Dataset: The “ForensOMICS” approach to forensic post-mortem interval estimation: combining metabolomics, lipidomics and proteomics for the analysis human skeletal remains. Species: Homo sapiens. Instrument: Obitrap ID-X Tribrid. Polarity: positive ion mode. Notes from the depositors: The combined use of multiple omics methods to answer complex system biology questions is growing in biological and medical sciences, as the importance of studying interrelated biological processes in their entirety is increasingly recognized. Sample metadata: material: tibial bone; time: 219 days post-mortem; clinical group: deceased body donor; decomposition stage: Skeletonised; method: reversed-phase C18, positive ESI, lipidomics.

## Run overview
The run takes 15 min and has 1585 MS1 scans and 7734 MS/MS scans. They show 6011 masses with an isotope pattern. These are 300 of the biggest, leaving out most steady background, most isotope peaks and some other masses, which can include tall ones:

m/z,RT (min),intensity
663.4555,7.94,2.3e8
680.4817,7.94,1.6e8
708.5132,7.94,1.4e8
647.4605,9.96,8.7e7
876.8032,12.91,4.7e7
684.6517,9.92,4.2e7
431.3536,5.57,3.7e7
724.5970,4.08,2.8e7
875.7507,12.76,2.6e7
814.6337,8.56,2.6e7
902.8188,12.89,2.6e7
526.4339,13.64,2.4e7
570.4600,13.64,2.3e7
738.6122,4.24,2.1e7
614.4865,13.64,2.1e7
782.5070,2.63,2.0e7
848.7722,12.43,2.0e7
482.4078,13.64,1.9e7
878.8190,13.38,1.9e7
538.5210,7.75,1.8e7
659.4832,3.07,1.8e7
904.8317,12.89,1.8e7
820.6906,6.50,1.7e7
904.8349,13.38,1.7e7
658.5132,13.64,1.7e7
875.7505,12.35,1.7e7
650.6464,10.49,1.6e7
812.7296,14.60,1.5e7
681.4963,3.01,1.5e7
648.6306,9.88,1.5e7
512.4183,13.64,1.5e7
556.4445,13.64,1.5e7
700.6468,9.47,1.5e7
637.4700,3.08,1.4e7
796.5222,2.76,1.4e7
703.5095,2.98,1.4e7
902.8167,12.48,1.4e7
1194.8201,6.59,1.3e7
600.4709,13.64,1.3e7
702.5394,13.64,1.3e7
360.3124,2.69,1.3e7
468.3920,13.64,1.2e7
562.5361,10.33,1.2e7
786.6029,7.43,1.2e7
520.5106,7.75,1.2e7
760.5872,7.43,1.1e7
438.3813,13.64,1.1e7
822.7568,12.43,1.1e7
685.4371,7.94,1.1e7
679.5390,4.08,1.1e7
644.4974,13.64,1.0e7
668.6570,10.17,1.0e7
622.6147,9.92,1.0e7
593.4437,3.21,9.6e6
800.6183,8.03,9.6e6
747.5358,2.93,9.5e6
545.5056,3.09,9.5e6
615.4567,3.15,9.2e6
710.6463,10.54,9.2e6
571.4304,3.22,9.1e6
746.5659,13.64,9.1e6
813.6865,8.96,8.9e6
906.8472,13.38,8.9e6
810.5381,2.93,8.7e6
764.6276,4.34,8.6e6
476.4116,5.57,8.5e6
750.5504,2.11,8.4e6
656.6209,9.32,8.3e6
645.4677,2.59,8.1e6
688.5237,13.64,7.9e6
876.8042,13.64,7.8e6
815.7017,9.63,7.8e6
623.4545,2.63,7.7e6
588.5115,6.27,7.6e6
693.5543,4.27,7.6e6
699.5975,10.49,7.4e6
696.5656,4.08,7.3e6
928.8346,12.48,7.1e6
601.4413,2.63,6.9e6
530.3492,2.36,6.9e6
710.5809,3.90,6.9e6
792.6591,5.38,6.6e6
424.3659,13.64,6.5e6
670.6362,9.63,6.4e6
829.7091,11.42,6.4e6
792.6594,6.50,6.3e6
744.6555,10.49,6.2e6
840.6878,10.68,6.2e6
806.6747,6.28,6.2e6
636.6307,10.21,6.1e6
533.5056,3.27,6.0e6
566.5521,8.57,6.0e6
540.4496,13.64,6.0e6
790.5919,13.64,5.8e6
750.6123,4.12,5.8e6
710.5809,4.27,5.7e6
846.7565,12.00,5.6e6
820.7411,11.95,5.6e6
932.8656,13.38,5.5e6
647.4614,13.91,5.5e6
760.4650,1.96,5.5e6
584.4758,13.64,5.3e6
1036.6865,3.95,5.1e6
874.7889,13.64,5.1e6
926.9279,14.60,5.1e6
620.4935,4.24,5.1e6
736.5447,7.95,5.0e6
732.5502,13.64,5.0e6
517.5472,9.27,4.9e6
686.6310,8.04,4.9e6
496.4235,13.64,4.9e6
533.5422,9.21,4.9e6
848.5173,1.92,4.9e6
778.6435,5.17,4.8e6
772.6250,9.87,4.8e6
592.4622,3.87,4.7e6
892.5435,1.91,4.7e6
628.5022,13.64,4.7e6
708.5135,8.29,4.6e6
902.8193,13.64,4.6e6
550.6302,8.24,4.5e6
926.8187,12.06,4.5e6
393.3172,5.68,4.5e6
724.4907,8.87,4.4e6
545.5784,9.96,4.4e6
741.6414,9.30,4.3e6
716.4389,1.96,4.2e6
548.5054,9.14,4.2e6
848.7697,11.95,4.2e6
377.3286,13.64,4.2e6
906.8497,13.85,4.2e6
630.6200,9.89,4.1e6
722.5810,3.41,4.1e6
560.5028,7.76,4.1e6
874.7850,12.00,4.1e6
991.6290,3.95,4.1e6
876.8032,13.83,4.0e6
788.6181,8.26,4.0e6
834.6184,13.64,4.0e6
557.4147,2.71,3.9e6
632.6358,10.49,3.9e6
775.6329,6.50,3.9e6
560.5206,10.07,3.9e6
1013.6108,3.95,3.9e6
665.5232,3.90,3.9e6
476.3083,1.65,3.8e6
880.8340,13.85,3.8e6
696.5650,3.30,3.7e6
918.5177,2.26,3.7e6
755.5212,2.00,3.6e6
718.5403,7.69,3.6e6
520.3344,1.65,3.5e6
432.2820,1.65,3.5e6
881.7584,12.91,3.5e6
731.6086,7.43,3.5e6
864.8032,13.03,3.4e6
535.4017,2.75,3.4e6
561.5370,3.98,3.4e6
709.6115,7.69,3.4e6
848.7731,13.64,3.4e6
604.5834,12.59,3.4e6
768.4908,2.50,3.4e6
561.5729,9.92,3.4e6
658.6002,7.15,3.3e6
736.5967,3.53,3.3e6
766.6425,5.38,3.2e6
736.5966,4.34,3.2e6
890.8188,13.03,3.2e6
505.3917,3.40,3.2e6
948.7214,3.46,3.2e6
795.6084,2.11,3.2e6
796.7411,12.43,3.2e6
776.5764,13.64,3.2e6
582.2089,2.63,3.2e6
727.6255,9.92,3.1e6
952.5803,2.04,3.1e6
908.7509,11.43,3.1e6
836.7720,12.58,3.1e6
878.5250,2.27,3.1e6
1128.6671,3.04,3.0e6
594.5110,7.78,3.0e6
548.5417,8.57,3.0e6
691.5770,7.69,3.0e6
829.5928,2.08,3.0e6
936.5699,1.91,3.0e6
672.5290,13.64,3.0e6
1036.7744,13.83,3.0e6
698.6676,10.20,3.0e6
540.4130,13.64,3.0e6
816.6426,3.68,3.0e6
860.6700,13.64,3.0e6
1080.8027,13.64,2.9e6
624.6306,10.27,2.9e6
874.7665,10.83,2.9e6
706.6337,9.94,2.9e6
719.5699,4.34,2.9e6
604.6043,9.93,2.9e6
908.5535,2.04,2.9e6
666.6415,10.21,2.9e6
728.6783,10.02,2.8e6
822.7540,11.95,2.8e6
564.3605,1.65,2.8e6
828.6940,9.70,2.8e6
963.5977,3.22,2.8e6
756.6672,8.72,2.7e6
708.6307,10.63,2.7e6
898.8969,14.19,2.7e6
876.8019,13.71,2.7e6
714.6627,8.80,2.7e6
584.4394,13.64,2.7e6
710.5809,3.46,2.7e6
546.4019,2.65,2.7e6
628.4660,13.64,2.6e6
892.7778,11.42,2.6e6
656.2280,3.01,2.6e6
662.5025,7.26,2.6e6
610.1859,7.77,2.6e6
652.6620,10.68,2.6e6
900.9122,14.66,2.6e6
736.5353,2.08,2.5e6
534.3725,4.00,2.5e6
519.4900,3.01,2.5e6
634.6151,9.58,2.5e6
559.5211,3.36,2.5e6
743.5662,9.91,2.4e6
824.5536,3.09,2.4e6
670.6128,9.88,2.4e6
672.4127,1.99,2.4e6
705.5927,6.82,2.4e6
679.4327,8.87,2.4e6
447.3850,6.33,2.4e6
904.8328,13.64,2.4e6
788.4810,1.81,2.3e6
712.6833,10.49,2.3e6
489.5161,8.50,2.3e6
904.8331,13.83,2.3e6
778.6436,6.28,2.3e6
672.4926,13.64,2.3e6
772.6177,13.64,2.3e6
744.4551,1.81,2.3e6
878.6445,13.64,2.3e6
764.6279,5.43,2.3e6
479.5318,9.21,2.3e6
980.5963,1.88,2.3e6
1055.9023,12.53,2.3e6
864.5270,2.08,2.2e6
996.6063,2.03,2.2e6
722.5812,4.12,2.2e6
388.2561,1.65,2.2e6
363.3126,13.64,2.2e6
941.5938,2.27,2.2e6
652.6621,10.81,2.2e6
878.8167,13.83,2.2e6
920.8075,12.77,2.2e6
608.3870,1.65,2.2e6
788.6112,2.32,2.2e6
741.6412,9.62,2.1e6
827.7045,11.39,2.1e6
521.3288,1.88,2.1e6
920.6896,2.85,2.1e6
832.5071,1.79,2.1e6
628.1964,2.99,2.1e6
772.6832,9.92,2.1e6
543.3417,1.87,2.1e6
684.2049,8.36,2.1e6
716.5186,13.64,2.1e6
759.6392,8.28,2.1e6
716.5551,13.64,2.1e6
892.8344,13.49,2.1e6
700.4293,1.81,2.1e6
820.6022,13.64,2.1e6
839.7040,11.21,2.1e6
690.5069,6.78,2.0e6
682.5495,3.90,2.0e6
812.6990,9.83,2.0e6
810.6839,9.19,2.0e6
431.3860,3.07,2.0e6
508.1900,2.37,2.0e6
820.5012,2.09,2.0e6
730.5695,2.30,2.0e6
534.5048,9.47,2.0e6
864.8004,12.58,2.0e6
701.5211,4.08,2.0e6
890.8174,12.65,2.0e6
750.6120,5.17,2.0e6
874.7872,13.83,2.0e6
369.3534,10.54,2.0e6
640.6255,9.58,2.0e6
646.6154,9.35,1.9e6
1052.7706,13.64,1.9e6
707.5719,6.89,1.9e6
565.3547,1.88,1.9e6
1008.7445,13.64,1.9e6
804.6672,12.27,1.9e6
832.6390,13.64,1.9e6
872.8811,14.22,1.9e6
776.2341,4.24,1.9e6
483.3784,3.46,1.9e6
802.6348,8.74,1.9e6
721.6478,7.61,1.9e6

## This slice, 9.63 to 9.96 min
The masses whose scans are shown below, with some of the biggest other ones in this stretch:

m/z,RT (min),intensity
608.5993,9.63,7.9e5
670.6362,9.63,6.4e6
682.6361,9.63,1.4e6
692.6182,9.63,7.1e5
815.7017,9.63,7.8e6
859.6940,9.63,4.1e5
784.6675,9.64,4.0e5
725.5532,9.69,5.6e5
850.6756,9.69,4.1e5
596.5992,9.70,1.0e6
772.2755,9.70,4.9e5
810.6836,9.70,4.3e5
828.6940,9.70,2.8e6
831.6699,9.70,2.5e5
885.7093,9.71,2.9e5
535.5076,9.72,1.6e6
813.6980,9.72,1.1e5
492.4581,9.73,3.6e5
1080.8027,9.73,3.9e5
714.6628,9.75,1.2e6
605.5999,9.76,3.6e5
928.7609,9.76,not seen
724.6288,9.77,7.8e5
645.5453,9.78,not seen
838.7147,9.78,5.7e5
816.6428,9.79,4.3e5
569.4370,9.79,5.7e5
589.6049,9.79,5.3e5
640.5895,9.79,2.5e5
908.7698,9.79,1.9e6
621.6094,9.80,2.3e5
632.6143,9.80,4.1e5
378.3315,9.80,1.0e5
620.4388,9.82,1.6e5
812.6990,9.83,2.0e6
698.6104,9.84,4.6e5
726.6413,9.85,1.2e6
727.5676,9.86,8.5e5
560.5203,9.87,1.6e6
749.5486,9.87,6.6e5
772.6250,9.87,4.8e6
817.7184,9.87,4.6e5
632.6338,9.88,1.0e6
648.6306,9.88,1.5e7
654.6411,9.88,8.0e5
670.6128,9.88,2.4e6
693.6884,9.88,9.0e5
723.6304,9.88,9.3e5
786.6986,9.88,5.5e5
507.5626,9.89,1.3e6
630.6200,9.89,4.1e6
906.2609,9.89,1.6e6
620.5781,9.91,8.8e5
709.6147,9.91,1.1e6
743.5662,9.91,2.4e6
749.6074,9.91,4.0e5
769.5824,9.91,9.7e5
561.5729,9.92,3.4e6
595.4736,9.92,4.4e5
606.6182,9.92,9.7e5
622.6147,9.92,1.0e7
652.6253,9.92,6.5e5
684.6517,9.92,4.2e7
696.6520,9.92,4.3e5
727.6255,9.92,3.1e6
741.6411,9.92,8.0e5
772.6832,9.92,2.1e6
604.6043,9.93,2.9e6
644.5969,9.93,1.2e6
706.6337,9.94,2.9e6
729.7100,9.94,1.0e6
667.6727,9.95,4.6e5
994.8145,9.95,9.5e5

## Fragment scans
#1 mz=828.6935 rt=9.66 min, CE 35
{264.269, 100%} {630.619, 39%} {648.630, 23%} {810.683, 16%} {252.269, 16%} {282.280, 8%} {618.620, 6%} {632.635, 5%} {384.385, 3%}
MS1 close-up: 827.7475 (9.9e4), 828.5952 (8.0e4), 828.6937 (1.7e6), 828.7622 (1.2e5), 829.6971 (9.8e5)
C48H94NO9+; most likely C48H93NO9 as [M+H]+. No structure assigned. Confidence 0.95. Likely class: Sphingolipids.
Annotated peaks:
  810.683: C48H92NO8+ loss of H2O
  648.630: C42H82NO3+
  632.635: C42H82NO2+
  630.619: C42H80NO2+
  618.620: C41H80NO2+
  282.280: C18H36NO+
  264.269: C18H34N+
  252.269: C17H34N+

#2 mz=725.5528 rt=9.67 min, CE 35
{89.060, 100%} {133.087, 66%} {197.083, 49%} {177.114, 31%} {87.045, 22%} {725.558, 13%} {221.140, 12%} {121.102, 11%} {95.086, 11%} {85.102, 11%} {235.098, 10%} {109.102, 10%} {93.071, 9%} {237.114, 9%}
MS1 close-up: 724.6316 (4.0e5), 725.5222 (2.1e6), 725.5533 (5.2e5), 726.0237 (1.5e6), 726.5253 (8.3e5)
Low-mass fragments fit 89.060 C4H9O2+, 87.045 C4H7O2+. Possible markers: 89.060 (polyethylene glycol unit). The spectrum may be mixed.

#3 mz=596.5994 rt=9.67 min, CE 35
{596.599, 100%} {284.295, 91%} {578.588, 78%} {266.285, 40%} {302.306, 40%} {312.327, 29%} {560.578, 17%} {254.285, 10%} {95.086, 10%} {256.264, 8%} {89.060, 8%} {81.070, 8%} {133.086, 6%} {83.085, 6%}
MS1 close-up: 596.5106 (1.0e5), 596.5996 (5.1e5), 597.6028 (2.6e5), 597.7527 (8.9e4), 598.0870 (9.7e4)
C38H78NO3+; most likely C38H77NO3 as [M+H]+. No structure assigned. Confidence 1.00. Likely class: Sphingolipids.
Annotated peaks:
  596.599: precursor
  578.588: C38H76NO2+ loss of H2O
  560.578: C38H74NO+ loss of 2 H2O
  312.327: C20H42NO+
  302.306: C18H40NO2+
  284.295: C18H38NO+
  266.285: C18H36N+
  256.264: C16H34NO+
  254.285: C17H36N+
  95.086: C7H11+
  83.085: C6H11+
  81.070: C6H9+

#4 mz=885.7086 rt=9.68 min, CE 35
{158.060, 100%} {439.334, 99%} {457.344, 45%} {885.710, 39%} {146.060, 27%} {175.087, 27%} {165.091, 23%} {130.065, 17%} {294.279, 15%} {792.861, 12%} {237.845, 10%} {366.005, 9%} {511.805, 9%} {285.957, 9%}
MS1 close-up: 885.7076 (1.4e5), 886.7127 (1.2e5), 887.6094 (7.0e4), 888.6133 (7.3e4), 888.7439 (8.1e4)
Low-mass fragments fit 130.065 C9H8N+. Possible markers: 130.065 (indole methylene).

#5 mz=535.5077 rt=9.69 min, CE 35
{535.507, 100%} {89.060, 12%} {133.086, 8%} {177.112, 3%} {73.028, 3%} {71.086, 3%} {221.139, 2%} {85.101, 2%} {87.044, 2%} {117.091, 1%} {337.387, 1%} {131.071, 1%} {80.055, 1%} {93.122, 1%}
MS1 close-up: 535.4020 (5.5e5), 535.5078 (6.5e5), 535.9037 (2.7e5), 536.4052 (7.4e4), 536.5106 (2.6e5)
Low-mass fragments fit 131.071 C6H11O3+, 117.091 C6H13O2+, 89.060 C4H9O2+, 87.044 C4H7O2+, 85.101 C6H13+, 73.028 C3H5O2+, 71.086 C5H11+. Possible markers: 89.060 (polyethylene glycol unit). The spectrum may be mixed.

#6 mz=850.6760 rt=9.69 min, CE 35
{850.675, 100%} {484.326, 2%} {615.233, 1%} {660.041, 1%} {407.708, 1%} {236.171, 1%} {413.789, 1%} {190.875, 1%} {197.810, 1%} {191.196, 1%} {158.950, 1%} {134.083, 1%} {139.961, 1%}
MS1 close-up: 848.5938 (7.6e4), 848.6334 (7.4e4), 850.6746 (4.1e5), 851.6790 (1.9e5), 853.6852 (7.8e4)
Comes out with scan 1, and together they fit one molecule, C48H93NO9, as [M+H]+ there and [M+Na]+ here. That would make the ion C48H93NNaO9+.

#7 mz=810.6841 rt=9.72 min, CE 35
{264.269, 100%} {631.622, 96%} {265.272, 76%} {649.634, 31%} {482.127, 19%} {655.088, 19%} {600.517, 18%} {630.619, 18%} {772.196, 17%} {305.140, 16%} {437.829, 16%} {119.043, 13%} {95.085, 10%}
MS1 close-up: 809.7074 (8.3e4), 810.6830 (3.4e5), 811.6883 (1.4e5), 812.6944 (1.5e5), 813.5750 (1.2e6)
Comes out with scan 1, whose fragments include this mass, so it may be a piece broken off in the ion source. Without that clue: Fragments are those of a hexosylceramide. Mass fits HexCer 18:1;O2/24:1, C48H91NO8, as [M+H]+. Double-bond positions are not determined.
Annotated peaks:
  630.619: C42H80NO2+
  264.269: C18H34N+
  95.085: C7H11+

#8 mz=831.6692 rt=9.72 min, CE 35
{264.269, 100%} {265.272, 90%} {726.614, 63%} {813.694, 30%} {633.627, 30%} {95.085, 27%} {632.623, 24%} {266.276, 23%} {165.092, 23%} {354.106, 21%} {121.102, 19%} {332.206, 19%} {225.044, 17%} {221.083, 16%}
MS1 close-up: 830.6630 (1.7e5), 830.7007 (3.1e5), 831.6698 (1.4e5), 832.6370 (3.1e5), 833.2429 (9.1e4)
C46H91N2O10+; most likely C46H87NO10 as [M+NH4]+. No structure assigned. Confidence 0.71. The spectrum may be mixed.
Annotated peaks:
  332.206: C16H30NO6+
  264.269: C18H34N+
  221.083: C15H11NO+•
  165.092: C10H13O2+
  121.102: C9H13+
  95.085: C7H11+

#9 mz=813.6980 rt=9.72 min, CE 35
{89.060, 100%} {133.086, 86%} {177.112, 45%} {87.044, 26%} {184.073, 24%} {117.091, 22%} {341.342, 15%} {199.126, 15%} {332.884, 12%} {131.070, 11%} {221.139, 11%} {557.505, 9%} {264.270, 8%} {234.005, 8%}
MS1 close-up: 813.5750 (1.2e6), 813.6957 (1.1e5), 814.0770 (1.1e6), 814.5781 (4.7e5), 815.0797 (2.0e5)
Best ion formula, uncertain: C47H93N2O8+. This ion alone may not settle the call. Confidence 0.75. The spectrum may be mixed.
Annotated peaks:
  341.342: C22H45O2+
  264.270: C18H34N+
  131.070: C6H11O3+
  117.091: C6H13O2+
  87.044: C4H7O2+

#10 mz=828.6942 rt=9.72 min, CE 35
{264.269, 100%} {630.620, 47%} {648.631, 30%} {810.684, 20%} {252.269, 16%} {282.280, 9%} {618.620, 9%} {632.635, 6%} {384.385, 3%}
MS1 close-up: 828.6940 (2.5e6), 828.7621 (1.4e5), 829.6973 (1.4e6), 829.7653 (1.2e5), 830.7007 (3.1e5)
C48H94NO9+; most likely C48H93NO9 as [M+H]+. No structure assigned. Confidence 0.96. Likely class: Sphingolipids.
Annotated peaks:
  810.684: C48H92NO8+ loss of H2O
  648.631: C42H82NO3+
  632.635: C42H82NO2+
  630.620: C42H80NO2+
  618.620: C41H80NO2+
  282.280: C18H36NO+
  264.269: C18H34N+
  252.269: C17H34N+

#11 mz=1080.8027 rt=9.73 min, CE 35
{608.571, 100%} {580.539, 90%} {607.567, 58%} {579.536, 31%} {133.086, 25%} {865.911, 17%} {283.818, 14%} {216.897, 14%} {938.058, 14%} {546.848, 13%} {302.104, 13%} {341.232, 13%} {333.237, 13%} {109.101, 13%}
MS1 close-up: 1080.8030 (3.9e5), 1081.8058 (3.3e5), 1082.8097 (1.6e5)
Low-mass fragments fit 109.101 C8H13+.

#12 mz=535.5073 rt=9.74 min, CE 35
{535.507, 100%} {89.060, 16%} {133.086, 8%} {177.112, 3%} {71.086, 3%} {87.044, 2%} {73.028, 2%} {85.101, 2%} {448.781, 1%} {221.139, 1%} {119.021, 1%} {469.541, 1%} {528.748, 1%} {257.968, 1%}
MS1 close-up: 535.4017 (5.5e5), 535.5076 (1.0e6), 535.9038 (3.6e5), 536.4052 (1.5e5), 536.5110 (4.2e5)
Low-mass fragments fit 89.060 C4H9O2+, 87.044 C4H7O2+, 85.101 C6H13+, 73.028 C3H5O2+, 71.086 C5H11+. Possible markers: 89.060 (polyethylene glycol unit).

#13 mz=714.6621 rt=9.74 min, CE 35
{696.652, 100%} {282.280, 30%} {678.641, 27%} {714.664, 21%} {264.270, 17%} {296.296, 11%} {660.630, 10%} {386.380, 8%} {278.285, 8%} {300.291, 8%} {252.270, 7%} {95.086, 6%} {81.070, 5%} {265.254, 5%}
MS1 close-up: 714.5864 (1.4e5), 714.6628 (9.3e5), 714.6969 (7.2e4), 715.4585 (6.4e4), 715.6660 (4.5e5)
Tentatively the lipid Cer 43:0;O5 (C43H87NO6, [M+H]+). Confidence 0.57.
Annotated peaks:
  714.664: precursor
  696.652: C43H86NO5+ loss of H2O
  678.641: C43H84NO4+ loss of 2 H2O
  660.630: C43H82NO3+ loss of 3 H2O
  296.296: C19H38NO+
  282.280: C18H36NO+
  278.285: C19H36N+
  265.254: C18H33O+
  264.270: C18H34N+
  95.086: C7H11+
  81.070: C6H9+

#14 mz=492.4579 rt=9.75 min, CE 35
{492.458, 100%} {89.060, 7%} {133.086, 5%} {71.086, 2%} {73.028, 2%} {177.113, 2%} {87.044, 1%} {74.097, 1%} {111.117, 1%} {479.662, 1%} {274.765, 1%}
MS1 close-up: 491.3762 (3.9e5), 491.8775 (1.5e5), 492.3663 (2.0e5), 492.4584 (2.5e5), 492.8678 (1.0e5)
Low-mass fragments fit 111.117 C8H15+, 89.060 C4H9O2+, 87.044 C4H7O2+, 74.097 C4H12N+, 73.028 C3H5O2+, 71.086 C5H11+. Possible markers: 89.060 (polyethylene glycol unit). The spectrum may be mixed.

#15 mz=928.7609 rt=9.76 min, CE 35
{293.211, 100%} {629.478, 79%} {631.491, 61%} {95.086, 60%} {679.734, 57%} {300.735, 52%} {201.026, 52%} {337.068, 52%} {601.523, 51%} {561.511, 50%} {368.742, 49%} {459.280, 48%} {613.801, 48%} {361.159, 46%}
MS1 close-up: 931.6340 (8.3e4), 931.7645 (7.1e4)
Ion formula C57H102NO8+; adduct and structure open. A better scan would help confirm this.

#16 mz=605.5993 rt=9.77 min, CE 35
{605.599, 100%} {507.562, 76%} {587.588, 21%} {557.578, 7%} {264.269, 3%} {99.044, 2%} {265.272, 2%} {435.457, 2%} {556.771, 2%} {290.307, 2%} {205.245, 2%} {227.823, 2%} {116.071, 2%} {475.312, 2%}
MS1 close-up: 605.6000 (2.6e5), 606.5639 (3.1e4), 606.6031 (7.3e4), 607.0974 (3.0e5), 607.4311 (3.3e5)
Likely inorganic or metal-containing ion. Confidence 0.65.

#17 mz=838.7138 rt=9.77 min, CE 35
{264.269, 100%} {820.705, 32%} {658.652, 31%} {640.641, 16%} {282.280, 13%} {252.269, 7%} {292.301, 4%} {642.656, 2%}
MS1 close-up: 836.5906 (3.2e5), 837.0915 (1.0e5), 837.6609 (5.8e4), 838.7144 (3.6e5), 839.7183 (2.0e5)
hexosylceramide; HexCer 18:1;O2/26:1; C50H95NO8; [M+H]+. Double-bond positions are not determined.
Annotated peaks:
  820.705: C50H94NO7+ loss of H2O
  658.652: C44H84NO2+
  640.641: C44H82NO+
  282.280: C18H36NO+
  264.269: C18H34N+
  252.269: C17H34N+

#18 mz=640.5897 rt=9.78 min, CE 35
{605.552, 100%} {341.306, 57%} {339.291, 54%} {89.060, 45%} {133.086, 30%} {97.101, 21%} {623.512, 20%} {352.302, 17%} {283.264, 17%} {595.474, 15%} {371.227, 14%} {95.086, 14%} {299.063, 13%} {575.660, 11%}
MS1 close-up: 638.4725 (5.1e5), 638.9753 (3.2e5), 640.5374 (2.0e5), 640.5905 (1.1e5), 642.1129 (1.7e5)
C39H78NO5+; most likely C39H74O5 as [M+NH4]+. No structure assigned. Confidence 1.00. Likely class: Glycerolipids.
Annotated peaks:
  605.552: C39H73O4+ loss of H2O + NH3
  341.306: C21H41O3+
  339.291: C21H39O3+
  283.264: C18H35O2+
  97.101: C7H13+
  95.086: C7H11+

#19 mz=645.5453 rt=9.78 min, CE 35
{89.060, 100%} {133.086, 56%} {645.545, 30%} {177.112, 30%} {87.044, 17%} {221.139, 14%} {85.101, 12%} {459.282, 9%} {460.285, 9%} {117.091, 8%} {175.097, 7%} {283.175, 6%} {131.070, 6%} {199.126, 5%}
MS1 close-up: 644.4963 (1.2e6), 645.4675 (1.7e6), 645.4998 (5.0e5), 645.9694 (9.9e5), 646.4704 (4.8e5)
Best ion formula, uncertain: C39H74NaO5+.
Annotated peaks:
  645.545: precursor
  175.097: C8H15O4+
  131.070: C6H11O3+
  117.091: C6H13O2+
  87.044: C4H7O2+
  85.101: C6H13+

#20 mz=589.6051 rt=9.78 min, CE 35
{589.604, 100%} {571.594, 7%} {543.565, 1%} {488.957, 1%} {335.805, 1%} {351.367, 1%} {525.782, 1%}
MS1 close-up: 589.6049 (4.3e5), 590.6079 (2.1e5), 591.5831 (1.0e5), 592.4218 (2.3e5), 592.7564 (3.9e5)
Precursor loses H2O to 571.594. Formula candidates: C39H77N2O+ 0.57. The first would be C39H76N2O as [M+H]+.

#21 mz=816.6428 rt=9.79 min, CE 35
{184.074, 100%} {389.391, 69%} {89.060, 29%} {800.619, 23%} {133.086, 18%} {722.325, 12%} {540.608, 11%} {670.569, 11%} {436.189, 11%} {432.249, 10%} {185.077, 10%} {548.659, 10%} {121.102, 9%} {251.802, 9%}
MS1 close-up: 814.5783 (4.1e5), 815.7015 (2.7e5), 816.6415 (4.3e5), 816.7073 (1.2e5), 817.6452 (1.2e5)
Low-mass fragments fit 121.102 C9H13+, 89.060 C4H9O2+. Possible markers: 89.060 (polyethylene glycol unit).

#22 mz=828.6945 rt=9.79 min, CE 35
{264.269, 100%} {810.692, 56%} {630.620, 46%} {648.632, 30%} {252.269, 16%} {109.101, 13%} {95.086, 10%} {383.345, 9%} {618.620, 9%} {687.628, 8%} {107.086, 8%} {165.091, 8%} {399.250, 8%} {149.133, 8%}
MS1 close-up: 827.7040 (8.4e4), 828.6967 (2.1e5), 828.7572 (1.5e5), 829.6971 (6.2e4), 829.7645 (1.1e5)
[M+H]+ of HexCer 42:1;O3, C48H93NO9. Confidence 0.93.
Annotated peaks:
  687.628: C45H83O4+
  648.632: C42H82NO3+
  630.620: C42H80NO2+
  618.620: C41H80NO2+
  264.269: C18H34N+
  252.269: C17H34N+
  165.091: C10H13O2+
  149.133: C11H17+
  109.101: C8H13+
  107.086: C8H11+
  95.086: C7H11+

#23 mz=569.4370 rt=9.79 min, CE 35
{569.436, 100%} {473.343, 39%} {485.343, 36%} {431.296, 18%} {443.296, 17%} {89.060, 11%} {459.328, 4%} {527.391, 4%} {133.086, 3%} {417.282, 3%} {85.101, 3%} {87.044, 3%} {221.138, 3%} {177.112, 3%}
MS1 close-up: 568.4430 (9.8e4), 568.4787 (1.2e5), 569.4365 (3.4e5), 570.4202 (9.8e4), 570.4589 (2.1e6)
Low-mass fragments fit 89.060 C4H9O2+, 87.044 C4H7O2+, 85.101 C6H13+. Possible markers: 89.060 (polyethylene glycol unit).

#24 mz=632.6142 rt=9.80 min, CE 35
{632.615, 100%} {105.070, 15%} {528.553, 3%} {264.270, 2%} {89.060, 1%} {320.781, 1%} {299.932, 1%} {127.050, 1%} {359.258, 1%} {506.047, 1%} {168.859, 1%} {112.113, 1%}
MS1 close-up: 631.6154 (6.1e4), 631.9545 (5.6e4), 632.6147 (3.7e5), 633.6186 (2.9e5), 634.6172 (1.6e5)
Formula candidates: C45H78N+ 0.62. If C45H78N+: peaks explained: 528.553 C37H70N+, 264.270 C18H34N+, 105.070 C8H9+.

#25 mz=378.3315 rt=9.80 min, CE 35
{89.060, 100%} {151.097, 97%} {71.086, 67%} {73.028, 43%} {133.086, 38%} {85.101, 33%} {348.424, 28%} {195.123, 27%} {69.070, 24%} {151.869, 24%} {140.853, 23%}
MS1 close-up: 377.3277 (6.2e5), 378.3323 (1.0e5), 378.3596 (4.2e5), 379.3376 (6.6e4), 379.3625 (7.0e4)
Low-mass fragments fit 151.097 C6H15O4+, 89.060 C4H9O2+, 85.101 C6H13+, 73.028 C3H5O2+, 71.086 C5H11+, 69.070 C5H9+. Possible markers: 89.060 (polyethylene glycol unit). The spectrum may be mixed.

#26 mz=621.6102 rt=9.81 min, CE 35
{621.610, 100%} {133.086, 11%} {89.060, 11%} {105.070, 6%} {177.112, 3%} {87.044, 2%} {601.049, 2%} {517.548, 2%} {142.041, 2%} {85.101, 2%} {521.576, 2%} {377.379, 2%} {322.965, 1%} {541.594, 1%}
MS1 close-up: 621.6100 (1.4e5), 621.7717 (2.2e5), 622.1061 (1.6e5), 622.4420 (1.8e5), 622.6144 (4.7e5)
Low-mass fragments fit 105.070 C8H9+, 89.060 C4H9O2+, 87.044 C4H7O2+, 85.101 C6H13+. Possible markers: 89.060 (polyethylene glycol unit). The spectrum may be mixed.

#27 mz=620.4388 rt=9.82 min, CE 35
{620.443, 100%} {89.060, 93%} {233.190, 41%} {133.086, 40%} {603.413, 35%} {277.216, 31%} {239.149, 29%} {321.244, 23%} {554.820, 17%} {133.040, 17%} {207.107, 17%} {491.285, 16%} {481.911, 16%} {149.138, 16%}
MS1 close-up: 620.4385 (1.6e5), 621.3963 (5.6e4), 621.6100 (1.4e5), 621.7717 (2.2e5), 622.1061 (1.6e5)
Precursor loses NH3 to 603.413. Low-mass fragments fit 89.060 C4H9O2+. Possible markers: 89.060 (polyethylene glycol unit).

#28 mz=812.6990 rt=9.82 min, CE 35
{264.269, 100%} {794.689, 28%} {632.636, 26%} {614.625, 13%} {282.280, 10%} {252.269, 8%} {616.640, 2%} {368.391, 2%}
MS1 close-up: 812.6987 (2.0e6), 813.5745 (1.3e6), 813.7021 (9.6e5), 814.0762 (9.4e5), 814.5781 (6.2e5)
[M+H]+ of HexCer 18:1;O2/24:0, C48H93NO8 (rule-based lipid annotation). Double-bond positions are not determined.
Annotated peaks:
  794.689: C48H92NO7+ loss of H2O
  632.636: C42H82NO2+
  614.625: C42H80NO+
  282.280: C18H36NO+
  264.269: C18H34N+
  252.269: C17H34N+

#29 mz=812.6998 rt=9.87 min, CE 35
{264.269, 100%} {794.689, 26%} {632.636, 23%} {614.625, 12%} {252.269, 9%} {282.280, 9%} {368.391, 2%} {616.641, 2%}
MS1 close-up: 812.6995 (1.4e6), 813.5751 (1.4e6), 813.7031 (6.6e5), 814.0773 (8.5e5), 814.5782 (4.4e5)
Fragments are those of a hexosylceramide. Mass fits HexCer 18:1;O2/24:0, C48H93NO8, as [M+H]+.
Annotated peaks:
  794.689: C48H92NO7+ loss of H2O
  632.636: C42H82NO2+
  614.625: C42H80NO+
  282.280: C18H36NO+
  264.269: C18H34N+
  252.269: C17H34N+

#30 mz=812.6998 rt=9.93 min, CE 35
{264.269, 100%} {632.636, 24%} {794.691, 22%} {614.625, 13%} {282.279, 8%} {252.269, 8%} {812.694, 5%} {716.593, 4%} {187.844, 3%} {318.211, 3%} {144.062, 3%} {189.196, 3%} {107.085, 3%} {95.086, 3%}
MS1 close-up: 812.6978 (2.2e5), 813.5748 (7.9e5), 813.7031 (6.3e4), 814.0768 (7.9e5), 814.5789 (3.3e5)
HexCer 18:1;O2/24:0, C48H93NO8, [M+H]+; hexosylceramide by its class-specific fragments. Double-bond positions are not determined.
Annotated peaks:
  812.694: precursor
  632.636: C42H82NO2+
  614.625: C42H80NO+
  282.279: C18H36NO+
  264.269: C18H34N+
  252.269: C17H34N+

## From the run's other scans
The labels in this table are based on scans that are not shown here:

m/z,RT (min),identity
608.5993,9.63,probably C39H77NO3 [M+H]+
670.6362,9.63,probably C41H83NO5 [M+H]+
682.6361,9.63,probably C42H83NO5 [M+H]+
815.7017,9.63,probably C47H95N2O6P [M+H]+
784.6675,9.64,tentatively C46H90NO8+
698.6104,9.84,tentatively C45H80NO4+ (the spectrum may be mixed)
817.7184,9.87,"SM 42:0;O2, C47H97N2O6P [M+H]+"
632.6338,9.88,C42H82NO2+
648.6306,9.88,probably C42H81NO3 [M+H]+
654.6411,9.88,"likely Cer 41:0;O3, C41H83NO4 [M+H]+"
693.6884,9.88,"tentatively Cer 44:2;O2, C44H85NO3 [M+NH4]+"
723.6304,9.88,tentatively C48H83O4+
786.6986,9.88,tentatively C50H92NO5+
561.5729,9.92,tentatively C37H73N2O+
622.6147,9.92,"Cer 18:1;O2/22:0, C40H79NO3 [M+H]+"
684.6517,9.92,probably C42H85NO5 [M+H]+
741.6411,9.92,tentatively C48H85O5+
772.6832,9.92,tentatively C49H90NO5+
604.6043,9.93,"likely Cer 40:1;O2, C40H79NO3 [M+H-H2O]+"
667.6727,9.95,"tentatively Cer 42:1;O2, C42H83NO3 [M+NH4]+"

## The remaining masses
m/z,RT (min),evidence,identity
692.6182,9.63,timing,probably [M+Na]+ of the molecule that gives 670.6362 (C41H83NO5)
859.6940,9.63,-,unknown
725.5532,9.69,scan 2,unknown
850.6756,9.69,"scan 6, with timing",probably [M+Na]+ of the molecule that gives 828.6940 (HexCer 42:1;O3)
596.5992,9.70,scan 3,probably C38H77NO3 [M+H]+
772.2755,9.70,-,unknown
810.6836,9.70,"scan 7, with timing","HexCer 18:1;O2/24:1, C48H91NO8 [M+H]+, though it may just be an in-source fragment of the molecule that gives 828.6940 (HexCer 42:1;O3)"
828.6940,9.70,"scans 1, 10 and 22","HexCer 42:1;O3, C48H93NO9 [M+H]+"
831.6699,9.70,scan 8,probably C46H87NO10 [M+NH4]+ (the spectrum may be mixed)
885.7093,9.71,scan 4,unknown
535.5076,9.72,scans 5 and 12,unknown
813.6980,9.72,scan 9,tentatively C47H93N2O8+ (the spectrum may be mixed)
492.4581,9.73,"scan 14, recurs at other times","unknown (perhaps background, or a peak's tail)"
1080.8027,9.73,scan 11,unknown
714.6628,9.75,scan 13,"tentatively Cer 43:0;O5, C43H87NO6 [M+H]+"
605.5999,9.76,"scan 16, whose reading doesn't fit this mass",unknown
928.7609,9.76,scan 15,"probably C57H102NO8+ (not in the survey scan, so doubtful)"
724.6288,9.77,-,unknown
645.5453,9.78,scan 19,"tentatively C39H74NaO5+ (not in the survey scan, so doubtful)"
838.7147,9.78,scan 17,"HexCer 18:1;O2/26:1, C50H95NO8 [M+H]+"
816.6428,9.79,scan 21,unknown
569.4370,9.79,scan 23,unknown
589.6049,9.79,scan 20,unknown
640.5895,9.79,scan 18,probably C39H74O5 [M+NH4]+
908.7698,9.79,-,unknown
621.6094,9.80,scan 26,unknown
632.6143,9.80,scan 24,unknown
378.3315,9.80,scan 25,unknown
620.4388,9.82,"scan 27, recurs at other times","unknown (perhaps background, or a peak's tail)"
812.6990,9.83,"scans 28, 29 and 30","HexCer 18:1;O2/24:0, C48H93NO8 [M+H]+"
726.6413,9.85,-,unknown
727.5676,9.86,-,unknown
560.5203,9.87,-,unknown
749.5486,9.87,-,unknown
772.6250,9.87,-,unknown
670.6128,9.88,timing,probably [M+Na]+ of the molecule that gives 648.6306 (C42H81NO3)
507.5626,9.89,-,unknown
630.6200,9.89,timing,probably [M+H-H2O]+ of the molecule that gives 648.6306 (C42H81NO3)
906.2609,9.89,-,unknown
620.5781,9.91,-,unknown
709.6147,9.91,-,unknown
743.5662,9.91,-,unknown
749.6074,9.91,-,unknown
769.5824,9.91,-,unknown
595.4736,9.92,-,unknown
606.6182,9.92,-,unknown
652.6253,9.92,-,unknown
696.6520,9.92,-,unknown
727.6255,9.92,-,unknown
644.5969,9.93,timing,probably [M+Na]+ of the molecule that gives 622.6147 (Cer 18:1;O2/22:0)
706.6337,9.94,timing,probably [M+Na]+ of the molecule that gives 684.6517 (C42H85NO5)
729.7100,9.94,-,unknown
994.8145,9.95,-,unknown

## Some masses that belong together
- At 9.63 min, 2 masses probably come from one molecule, C41H83NO5: 670.6362 [M+H]+ and 692.6182 [M+Na]+.
- At 9.70 min, 2 masses probably come from one molecule, HexCer 42:1;O3 (C48H93NO9): 828.6940 [M+H]+ and 850.6756 [M+Na]+.
- At 9.88 min, 3 masses probably come from one molecule, C42H81NO3: 648.6306 [M+H]+, 670.6128 [M+Na]+ and 630.6200 [M+H-H2O]+.
- At 9.92 min, 2 masses probably come from one molecule, Cer 18:1;O2/22:0 (C40H79NO3): 622.6147 [M+H]+ and 644.5969 [M+Na]+.
- At 9.92 min, 2 masses probably come from one molecule, C42H85NO5: 684.6517 [M+H]+ and 706.6337 [M+Na]+.